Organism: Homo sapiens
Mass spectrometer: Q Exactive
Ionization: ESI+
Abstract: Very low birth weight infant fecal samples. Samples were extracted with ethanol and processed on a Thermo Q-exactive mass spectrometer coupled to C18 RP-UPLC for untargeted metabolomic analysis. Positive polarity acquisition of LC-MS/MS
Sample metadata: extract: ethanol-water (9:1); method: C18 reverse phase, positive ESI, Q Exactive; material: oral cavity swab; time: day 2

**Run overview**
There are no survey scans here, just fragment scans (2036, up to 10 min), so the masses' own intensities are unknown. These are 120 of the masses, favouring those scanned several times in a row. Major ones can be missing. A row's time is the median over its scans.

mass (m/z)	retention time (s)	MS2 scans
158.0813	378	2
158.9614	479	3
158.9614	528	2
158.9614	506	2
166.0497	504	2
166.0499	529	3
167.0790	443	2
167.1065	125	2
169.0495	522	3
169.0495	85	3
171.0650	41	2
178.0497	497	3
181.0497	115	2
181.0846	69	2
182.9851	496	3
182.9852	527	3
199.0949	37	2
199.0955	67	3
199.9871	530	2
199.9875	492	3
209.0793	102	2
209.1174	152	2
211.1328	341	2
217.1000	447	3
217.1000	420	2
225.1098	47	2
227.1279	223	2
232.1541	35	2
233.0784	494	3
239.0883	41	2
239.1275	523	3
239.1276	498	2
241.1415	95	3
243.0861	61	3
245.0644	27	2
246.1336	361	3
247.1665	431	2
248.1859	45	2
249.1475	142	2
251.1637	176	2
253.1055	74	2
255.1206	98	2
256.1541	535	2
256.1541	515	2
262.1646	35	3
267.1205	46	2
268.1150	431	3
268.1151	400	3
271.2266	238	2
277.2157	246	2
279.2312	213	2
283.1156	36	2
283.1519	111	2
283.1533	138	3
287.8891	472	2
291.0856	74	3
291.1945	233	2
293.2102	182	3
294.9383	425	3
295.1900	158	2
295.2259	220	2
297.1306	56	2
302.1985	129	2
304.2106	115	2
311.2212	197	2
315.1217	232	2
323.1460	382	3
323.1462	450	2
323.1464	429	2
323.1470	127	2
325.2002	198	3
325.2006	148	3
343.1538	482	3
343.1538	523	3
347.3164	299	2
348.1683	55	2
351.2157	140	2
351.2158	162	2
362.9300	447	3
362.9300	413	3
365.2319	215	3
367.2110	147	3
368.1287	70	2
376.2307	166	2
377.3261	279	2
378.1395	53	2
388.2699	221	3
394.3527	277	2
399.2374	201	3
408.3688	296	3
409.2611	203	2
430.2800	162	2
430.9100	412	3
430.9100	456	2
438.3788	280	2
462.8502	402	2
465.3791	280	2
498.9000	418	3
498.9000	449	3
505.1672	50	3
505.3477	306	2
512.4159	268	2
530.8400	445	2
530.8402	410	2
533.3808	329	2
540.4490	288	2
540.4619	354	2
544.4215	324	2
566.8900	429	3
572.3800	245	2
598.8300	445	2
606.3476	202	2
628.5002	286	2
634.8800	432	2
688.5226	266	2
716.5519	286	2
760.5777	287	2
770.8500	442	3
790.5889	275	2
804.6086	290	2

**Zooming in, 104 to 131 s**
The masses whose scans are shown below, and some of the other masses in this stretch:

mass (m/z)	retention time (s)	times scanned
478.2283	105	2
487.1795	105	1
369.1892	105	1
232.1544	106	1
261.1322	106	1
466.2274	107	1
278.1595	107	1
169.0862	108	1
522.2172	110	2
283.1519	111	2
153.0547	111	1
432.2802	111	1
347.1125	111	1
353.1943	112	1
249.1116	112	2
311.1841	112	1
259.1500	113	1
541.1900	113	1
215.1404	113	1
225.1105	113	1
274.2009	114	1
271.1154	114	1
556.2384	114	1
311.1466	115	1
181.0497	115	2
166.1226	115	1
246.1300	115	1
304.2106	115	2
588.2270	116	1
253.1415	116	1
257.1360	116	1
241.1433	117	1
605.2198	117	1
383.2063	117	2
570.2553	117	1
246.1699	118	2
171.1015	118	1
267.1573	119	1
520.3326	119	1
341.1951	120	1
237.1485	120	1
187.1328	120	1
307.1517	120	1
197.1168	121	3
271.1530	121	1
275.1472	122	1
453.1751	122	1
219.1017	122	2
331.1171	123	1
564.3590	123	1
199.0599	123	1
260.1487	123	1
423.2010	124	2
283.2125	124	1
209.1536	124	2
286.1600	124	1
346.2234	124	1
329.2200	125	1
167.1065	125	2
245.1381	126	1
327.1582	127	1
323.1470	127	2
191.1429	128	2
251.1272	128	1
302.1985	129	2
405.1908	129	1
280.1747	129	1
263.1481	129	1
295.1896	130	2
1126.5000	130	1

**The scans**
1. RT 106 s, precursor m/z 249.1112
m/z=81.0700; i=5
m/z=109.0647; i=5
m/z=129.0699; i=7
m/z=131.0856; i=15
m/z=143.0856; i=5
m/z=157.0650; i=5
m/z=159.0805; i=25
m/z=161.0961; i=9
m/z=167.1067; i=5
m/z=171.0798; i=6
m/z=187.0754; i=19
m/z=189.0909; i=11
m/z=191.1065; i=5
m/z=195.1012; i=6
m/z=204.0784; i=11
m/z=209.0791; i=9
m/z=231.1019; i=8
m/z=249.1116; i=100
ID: Ion formula C14H17O4+; adduct and structure open.

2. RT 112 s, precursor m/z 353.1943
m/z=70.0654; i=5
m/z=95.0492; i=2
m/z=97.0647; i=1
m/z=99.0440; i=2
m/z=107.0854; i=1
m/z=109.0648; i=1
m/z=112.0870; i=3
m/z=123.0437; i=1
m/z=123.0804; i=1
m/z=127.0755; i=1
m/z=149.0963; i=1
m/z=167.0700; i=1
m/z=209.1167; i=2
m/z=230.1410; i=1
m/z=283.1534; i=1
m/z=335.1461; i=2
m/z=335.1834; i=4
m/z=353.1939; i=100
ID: Losses from the precursor: H2O to 335.1834. Low-mass fragments fit 107.0854 C8H11+, 70.0654 C4H8N+.

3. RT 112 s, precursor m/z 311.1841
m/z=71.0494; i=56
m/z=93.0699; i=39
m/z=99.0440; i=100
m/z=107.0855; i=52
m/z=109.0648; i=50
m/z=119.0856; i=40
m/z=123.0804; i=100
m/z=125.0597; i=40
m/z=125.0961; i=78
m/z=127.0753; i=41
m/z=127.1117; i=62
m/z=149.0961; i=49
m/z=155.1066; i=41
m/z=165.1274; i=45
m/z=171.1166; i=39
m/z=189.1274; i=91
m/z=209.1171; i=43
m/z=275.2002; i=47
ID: Tentative composition C17H27O5+.

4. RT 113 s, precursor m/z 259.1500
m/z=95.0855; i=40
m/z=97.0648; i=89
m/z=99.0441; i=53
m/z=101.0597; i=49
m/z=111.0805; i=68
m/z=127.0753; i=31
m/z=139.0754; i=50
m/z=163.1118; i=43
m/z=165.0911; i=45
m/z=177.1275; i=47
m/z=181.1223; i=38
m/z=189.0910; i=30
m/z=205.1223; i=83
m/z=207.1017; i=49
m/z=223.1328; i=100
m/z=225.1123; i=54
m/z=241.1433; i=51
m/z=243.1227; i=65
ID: Low-mass fragments fit 95.0855 C7H11+.

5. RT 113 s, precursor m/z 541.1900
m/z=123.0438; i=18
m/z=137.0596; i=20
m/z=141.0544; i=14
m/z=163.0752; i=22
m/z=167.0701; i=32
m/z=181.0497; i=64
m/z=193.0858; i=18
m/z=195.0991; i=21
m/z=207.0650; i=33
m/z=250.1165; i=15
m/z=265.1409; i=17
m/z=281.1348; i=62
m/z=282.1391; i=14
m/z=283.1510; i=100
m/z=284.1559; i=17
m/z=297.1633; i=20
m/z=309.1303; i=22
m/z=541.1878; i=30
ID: No annotation.

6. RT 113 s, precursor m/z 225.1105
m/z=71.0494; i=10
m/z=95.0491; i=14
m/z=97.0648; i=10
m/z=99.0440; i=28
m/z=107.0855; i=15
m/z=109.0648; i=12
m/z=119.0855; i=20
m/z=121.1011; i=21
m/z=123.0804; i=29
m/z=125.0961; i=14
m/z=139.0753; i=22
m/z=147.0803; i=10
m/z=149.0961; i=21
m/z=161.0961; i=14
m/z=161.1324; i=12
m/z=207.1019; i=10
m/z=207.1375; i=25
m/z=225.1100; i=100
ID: Low-mass fragments fit 119.0855 C9H11+, 107.0855 C8H11+, 71.0494 C4H7O+.

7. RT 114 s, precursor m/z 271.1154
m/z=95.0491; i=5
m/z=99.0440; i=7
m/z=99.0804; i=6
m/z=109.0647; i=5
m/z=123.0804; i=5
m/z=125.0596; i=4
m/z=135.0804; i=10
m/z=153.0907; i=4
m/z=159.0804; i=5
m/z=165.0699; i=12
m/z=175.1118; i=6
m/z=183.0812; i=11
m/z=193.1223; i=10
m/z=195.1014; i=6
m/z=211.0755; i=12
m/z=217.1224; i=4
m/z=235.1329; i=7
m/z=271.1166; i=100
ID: Tentative composition C13H19O6+. A better scan would help confirm this.

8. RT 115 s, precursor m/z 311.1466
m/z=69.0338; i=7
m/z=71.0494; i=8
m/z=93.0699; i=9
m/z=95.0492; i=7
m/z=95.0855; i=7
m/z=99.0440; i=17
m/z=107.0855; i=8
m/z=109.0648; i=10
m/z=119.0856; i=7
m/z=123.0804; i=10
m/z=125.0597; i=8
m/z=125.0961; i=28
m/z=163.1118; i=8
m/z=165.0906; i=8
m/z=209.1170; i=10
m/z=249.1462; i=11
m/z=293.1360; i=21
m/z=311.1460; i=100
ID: Losses from the precursor: H2O to 293.1360. Low-mass fragments fit 119.0856 C9H11+, 107.0855 C8H11+, 95.0855 C7H11+, 93.0699 C7H9+, 69.0338 C4H5O+.

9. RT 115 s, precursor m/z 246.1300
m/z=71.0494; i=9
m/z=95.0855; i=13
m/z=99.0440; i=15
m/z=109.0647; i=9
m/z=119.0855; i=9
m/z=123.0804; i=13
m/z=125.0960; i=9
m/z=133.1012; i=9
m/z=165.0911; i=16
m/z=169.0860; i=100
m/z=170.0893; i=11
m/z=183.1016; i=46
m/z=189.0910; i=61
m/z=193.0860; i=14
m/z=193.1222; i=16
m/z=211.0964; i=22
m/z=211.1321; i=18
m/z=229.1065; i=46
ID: Low-mass fragments fit 119.0855 C9H11+, 95.0855 C7H11+.

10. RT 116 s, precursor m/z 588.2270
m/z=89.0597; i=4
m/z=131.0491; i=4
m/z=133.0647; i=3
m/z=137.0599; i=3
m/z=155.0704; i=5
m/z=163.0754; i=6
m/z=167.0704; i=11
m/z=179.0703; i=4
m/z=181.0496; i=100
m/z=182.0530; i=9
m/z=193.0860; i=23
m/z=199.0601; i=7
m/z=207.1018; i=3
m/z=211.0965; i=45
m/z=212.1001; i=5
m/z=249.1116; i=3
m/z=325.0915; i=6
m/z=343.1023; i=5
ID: C26H38NO14+; most likely C26H34O14 as [M+NH4]+. No structure assigned.

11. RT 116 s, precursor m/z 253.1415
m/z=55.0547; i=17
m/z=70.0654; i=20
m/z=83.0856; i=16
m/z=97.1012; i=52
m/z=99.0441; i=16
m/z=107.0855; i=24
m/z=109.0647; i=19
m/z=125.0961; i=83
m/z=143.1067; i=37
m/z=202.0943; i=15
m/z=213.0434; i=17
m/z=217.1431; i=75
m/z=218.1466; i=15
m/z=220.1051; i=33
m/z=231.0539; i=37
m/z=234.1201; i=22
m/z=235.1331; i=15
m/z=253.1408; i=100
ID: Low-mass fragments fit 107.0855 C8H11+, 97.1012 C7H13+, 83.0856 C6H11+, 70.0654 C4H8N+, 55.0547 C4H7+.

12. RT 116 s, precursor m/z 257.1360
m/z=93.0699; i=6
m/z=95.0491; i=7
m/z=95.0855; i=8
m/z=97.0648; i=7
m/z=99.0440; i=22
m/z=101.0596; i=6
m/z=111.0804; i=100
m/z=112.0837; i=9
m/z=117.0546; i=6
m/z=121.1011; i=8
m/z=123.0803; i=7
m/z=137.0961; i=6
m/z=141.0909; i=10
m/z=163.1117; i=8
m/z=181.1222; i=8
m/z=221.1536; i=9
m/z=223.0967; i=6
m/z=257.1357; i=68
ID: Candidate ion formulas, none certain: C11H22NaO5+, score 0.22. Low-mass fragments fit 117.0546 C5H9O3+, 95.0855 C7H11+, 93.0699 C7H9+.

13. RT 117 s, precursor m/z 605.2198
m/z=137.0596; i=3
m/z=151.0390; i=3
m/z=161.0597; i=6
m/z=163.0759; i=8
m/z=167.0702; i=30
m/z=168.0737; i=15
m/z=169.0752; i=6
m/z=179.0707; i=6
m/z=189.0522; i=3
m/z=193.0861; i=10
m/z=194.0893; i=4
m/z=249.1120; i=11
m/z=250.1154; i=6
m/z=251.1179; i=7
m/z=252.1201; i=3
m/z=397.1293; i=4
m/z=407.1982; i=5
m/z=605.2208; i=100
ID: [M+Na]+ of C28H38O13; a weak lead is Lyoniresinol 9'-glucoside, COc1cc(C2c3c(cc(OC)c(O)c3OC)CC(CO)C2COC2OC(CO)C(O)C(O)C2O)cc(OC)c1O or something close to it.
Chance of each structure for C28H38O13 [M+Na]+: Lyoniresinol 9'-glucoside, COc1cc(C2c3c(cc(OC)c(O)c3OC)CC(CO)C2COC2OC(CO)C(O)C(O)C2O)cc(OC)c1O: 24% | COc1cc(CC2COC(c3cc(OC)c(O)c(OC)c3)C2COC2OC(CO)C(O)C(O)C2O)cc(OC)c1O: 10% | Lyoniresinol 9-glucoside, COc1cc(C2c3c(cc(OC)c(O)c3OC)CC(COC3OC(CO)C(O)C(O)C3O)C2CO)cc(OC)c1O: 4% | none of these: 62%

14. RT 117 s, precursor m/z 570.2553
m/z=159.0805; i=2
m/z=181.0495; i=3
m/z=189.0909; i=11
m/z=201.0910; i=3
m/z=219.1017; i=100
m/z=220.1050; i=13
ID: [M+NH4]+ of C27H36O12; a weak lead is 5'-Methoxyisolariciresinol 3alpha-O-beta-glucopyranoside, COc1cc2c(cc1O)C(c1cc(OC)c(O)c(OC)c1)C(COC1OC(CO)C(O)C(O)C1O)C(CO)C2 or something close to it. Likely class: Lignan glycosides.
Chance of each structure for C27H36O12 [M+NH4]+: 5'-Methoxyisolariciresinol 3alpha-O-beta-glucopyranoside, COc1cc2c(cc1O)C(c1cc(OC)c(O)c(OC)c1)C(COC1OC(CO)C(O)C(O)C1O)C(CO)C2: 18% | Lyoniside, COc1cc(C2c3c(cc(OC)c(O)c3OC)CC(CO)C2COC2OCC(O)C(O)C2O)cc(OC)c1O: 13% | none of these: 69%

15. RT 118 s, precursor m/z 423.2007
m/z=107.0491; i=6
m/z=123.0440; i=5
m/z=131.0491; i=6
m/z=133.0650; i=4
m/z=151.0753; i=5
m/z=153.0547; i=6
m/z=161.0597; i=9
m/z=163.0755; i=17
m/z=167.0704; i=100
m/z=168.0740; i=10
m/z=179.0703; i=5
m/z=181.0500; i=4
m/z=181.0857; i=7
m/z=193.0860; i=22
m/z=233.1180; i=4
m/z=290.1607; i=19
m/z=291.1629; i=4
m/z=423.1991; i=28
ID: [M+H]+ of C22H30O8; best candidate, uncertain: 5,5'-Dimethoxysecoisolariciresinol, COc1cc(CC(CO)C(CO)Cc2cc(OC)c(O)c(OC)c2)cc(OC)c1O.
Chance of each structure for C22H30O8 [M+H]+: 5,5'-Dimethoxysecoisolariciresinol, COc1cc(CC(CO)C(CO)Cc2cc(OC)c(O)c(OC)c2)cc(OC)c1O: 53% | COc1cc(CC(O)C(O)CC(O)CCc2cc(OC)c(O)c(OC)c2)ccc1O: 4% | none of these: 43%

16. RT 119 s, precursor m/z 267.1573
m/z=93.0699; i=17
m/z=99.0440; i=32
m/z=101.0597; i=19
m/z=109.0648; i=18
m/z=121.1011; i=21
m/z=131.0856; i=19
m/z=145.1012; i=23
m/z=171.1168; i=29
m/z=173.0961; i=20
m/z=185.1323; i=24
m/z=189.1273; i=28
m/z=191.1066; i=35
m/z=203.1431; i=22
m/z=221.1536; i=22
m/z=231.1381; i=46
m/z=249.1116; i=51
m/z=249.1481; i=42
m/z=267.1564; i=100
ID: Losses from the precursor: H2O to 249.1481. Low-mass fragments fit 145.1012 C11H13+, 131.0856 C10H11+, 93.0699 C7H9+.

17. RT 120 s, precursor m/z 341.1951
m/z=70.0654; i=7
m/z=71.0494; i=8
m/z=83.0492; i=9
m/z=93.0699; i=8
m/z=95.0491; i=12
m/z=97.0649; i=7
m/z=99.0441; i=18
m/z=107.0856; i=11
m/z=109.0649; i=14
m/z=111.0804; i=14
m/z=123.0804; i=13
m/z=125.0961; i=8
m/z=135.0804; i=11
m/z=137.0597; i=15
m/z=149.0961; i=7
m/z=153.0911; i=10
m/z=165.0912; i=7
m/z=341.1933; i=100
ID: Low-mass fragments fit 107.0856 C8H11+, 93.0699 C7H9+, 70.0654 C4H8N+.

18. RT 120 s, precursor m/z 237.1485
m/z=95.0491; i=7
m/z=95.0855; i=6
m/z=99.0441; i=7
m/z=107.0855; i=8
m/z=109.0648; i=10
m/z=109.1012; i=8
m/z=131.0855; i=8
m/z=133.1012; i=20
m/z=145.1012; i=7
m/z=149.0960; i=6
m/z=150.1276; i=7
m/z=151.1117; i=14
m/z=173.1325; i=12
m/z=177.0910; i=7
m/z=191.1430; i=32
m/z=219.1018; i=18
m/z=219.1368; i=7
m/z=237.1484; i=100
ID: C14H21O3+; most likely C14H20O3 as [M+H]+. No structure assigned.

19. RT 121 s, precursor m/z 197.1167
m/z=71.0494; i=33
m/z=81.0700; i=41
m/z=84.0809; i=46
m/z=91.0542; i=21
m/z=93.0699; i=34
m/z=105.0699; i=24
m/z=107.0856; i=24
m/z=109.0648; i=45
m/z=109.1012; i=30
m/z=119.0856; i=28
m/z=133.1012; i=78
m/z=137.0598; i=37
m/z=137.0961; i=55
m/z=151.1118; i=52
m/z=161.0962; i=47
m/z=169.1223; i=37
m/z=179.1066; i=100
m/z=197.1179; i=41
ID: Losses from the precursor: H2O to 179.1066, 2 H2O to 161.0962, CH2O2 to 151.1118, C2H4O2 to 137.0961. Low-mass fragments fit 119.0856 C9H11+, 109.1012 C8H13+, 93.0699 C7H9+, 81.0700 C6H9+, 71.0494 C4H7O+.

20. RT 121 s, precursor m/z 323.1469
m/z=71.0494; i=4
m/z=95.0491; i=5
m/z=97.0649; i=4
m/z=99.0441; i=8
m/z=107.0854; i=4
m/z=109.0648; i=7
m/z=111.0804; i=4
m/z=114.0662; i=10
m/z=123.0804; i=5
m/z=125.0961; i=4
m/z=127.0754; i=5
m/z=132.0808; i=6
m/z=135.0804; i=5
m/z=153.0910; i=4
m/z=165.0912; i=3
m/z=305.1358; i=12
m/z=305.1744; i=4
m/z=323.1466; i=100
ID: Losses from the precursor: H2O to 305.1358. Low-mass fragments fit 132.0808 C9H10N+, 107.0854 C8H11+, 71.0494 C4H7O+.

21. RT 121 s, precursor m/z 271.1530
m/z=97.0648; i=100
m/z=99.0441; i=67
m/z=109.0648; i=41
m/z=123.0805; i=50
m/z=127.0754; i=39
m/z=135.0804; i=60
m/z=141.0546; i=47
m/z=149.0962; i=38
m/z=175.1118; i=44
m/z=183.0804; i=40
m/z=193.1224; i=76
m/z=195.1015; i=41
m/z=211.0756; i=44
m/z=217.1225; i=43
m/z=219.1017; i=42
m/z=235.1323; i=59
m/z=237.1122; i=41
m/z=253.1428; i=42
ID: Losses from the precursor: H2O to 253.1428, 2 H2O to 235.1323, 3 H2O to 217.1225.

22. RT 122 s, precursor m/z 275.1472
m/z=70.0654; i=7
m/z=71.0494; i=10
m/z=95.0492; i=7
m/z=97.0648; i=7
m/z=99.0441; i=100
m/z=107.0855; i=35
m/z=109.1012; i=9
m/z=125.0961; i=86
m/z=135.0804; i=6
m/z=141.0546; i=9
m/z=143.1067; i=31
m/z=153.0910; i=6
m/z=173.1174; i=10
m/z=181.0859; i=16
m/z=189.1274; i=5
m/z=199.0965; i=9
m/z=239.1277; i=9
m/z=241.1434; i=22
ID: C13H23O6+; most likely C13H22O6 as [M+H]+. No structure assigned.

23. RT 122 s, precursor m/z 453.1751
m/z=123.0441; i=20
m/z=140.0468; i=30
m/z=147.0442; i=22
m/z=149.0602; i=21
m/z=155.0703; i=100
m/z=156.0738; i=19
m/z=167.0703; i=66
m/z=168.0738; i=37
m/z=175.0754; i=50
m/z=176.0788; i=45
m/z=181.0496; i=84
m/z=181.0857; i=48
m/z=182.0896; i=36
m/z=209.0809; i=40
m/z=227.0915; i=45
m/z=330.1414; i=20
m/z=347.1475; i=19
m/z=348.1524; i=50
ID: No confident match or formula.

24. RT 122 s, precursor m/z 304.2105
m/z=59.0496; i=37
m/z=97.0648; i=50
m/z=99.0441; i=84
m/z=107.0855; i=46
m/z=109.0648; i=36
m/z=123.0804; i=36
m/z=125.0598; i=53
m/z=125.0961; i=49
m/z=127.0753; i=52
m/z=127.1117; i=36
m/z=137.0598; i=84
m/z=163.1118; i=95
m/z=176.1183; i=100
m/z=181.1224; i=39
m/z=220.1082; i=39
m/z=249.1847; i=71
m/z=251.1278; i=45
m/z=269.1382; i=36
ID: Tentative composition C15H30NO5+. Another ion of the same compound would help confirm this.

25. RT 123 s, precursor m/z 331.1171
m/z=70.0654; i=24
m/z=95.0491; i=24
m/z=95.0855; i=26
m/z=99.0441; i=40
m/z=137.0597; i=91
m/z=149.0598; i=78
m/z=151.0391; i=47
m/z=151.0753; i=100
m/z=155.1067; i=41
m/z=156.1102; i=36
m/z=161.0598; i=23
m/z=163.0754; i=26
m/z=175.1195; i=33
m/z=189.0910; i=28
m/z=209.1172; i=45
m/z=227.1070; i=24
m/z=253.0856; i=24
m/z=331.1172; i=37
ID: Low-mass fragments fit 95.0855 C7H11+, 70.0654 C4H8N+.

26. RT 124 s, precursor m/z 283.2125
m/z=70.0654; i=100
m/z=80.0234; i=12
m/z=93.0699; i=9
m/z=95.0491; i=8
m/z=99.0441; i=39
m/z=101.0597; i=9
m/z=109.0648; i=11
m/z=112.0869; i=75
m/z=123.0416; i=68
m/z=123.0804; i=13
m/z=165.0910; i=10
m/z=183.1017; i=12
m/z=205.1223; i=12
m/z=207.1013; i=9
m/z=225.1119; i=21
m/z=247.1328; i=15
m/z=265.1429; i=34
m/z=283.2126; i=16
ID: Low-mass fragments fit 93.0699 C7H9+, 80.0234 C3H2N3+, 70.0654 C4H8N+.

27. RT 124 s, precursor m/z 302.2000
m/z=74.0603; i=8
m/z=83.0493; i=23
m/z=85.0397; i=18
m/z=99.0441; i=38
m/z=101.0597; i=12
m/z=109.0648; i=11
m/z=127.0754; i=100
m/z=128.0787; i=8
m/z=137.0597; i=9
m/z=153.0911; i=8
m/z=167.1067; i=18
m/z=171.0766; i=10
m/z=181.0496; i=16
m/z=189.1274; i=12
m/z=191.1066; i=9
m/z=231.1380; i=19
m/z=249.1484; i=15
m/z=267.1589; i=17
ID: Low-mass fragments fit 85.0397 C3H5N2O+, 74.0603 C3H8NO+.

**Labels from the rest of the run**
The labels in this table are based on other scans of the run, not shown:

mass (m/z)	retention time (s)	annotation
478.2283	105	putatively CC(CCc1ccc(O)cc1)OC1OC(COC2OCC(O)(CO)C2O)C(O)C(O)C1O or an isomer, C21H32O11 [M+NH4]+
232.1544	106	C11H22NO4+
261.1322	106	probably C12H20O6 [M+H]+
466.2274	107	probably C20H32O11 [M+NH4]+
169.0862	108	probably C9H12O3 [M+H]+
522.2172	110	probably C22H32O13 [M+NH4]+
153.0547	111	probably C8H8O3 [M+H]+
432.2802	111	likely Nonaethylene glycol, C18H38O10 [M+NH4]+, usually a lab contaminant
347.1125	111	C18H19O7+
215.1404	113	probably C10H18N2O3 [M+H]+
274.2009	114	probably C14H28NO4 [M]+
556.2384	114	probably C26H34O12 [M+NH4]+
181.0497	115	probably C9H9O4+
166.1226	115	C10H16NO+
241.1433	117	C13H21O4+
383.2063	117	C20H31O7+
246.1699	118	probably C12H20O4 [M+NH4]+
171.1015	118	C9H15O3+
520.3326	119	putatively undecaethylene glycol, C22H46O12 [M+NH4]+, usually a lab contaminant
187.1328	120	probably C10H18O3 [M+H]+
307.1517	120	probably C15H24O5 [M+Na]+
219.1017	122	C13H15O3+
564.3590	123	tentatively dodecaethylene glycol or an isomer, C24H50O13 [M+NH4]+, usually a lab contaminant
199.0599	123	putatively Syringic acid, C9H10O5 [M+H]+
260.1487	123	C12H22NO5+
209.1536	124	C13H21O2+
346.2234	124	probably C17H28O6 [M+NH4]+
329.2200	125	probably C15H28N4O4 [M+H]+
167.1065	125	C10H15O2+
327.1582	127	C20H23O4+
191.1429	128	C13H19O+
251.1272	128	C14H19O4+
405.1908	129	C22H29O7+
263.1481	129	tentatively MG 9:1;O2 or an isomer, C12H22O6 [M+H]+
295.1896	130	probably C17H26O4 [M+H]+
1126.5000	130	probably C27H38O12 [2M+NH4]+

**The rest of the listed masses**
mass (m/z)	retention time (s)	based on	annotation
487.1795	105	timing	probably [M+H-H2O]+ of the molecule that gives 522.2172 (C22H32O13)
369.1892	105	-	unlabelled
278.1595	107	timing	probably [M+NH4]+ of the molecule that gives 261.1322 (C12H20O6)
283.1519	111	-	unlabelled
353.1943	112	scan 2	unlabelled
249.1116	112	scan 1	C14H17O4+
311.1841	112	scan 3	tentatively C17H27O5+
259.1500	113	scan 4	unlabelled
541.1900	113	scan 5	unlabelled
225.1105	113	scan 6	unlabelled
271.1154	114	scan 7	tentatively C13H19O6+
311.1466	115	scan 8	unlabelled
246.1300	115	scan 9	unlabelled
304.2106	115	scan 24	tentatively C15H30NO5+
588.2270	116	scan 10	probably C26H34O14 [M+NH4]+
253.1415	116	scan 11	unlabelled
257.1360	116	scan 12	unlabelled
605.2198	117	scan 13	tentatively Lyoniresinol 9'-glucoside or an isomer, C28H38O13 [M+Na]+
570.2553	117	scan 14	tentatively 5'-Methoxyisolariciresinol 3alpha-O-beta-glucopyranoside or an isomer, C27H36O12 [M+NH4]+
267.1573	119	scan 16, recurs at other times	unlabelled (perhaps background, or a peak's tail)
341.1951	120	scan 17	unlabelled
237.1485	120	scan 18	probably C14H20O3 [M+H]+
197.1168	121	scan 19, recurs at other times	unlabelled (perhaps background, or a peak's tail)
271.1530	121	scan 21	unlabelled
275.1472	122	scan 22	probably C13H22O6 [M+H]+
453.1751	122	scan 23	unlabelled
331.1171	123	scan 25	unlabelled
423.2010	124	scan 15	tentatively 5,5'-Dimethoxysecoisolariciresinol, C22H30O8 [M+H]+
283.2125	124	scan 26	unlabelled
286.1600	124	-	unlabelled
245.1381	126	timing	probably [M+H-H2O]+ of the molecule that gives 263.1481 (tentatively MG 9:1;O2 or an isomer)
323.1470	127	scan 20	unlabelled
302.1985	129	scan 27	unlabelled
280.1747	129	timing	probably [M+NH4]+ of the molecule that gives 263.1481 (tentatively MG 9:1;O2 or an isomer)

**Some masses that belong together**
- At 106 s, 2 masses probably come from one molecule, C12H20O6: 261.1322 [M+H]+ and 278.1595 [M+NH4]+.
- At 110 s, 2 masses probably come from one molecule, C22H32O13: 522.2172 [M+NH4]+ and 487.1795 [M+H-H2O]+.
- At 129 s, 3 masses probably come from one molecule, tentatively MG 9:1;O2 or an isomer (C12H22O6): 263.1481 [M+H]+, 280.1747 [M+NH4]+ and 245.1381 [M+H-H2O]+.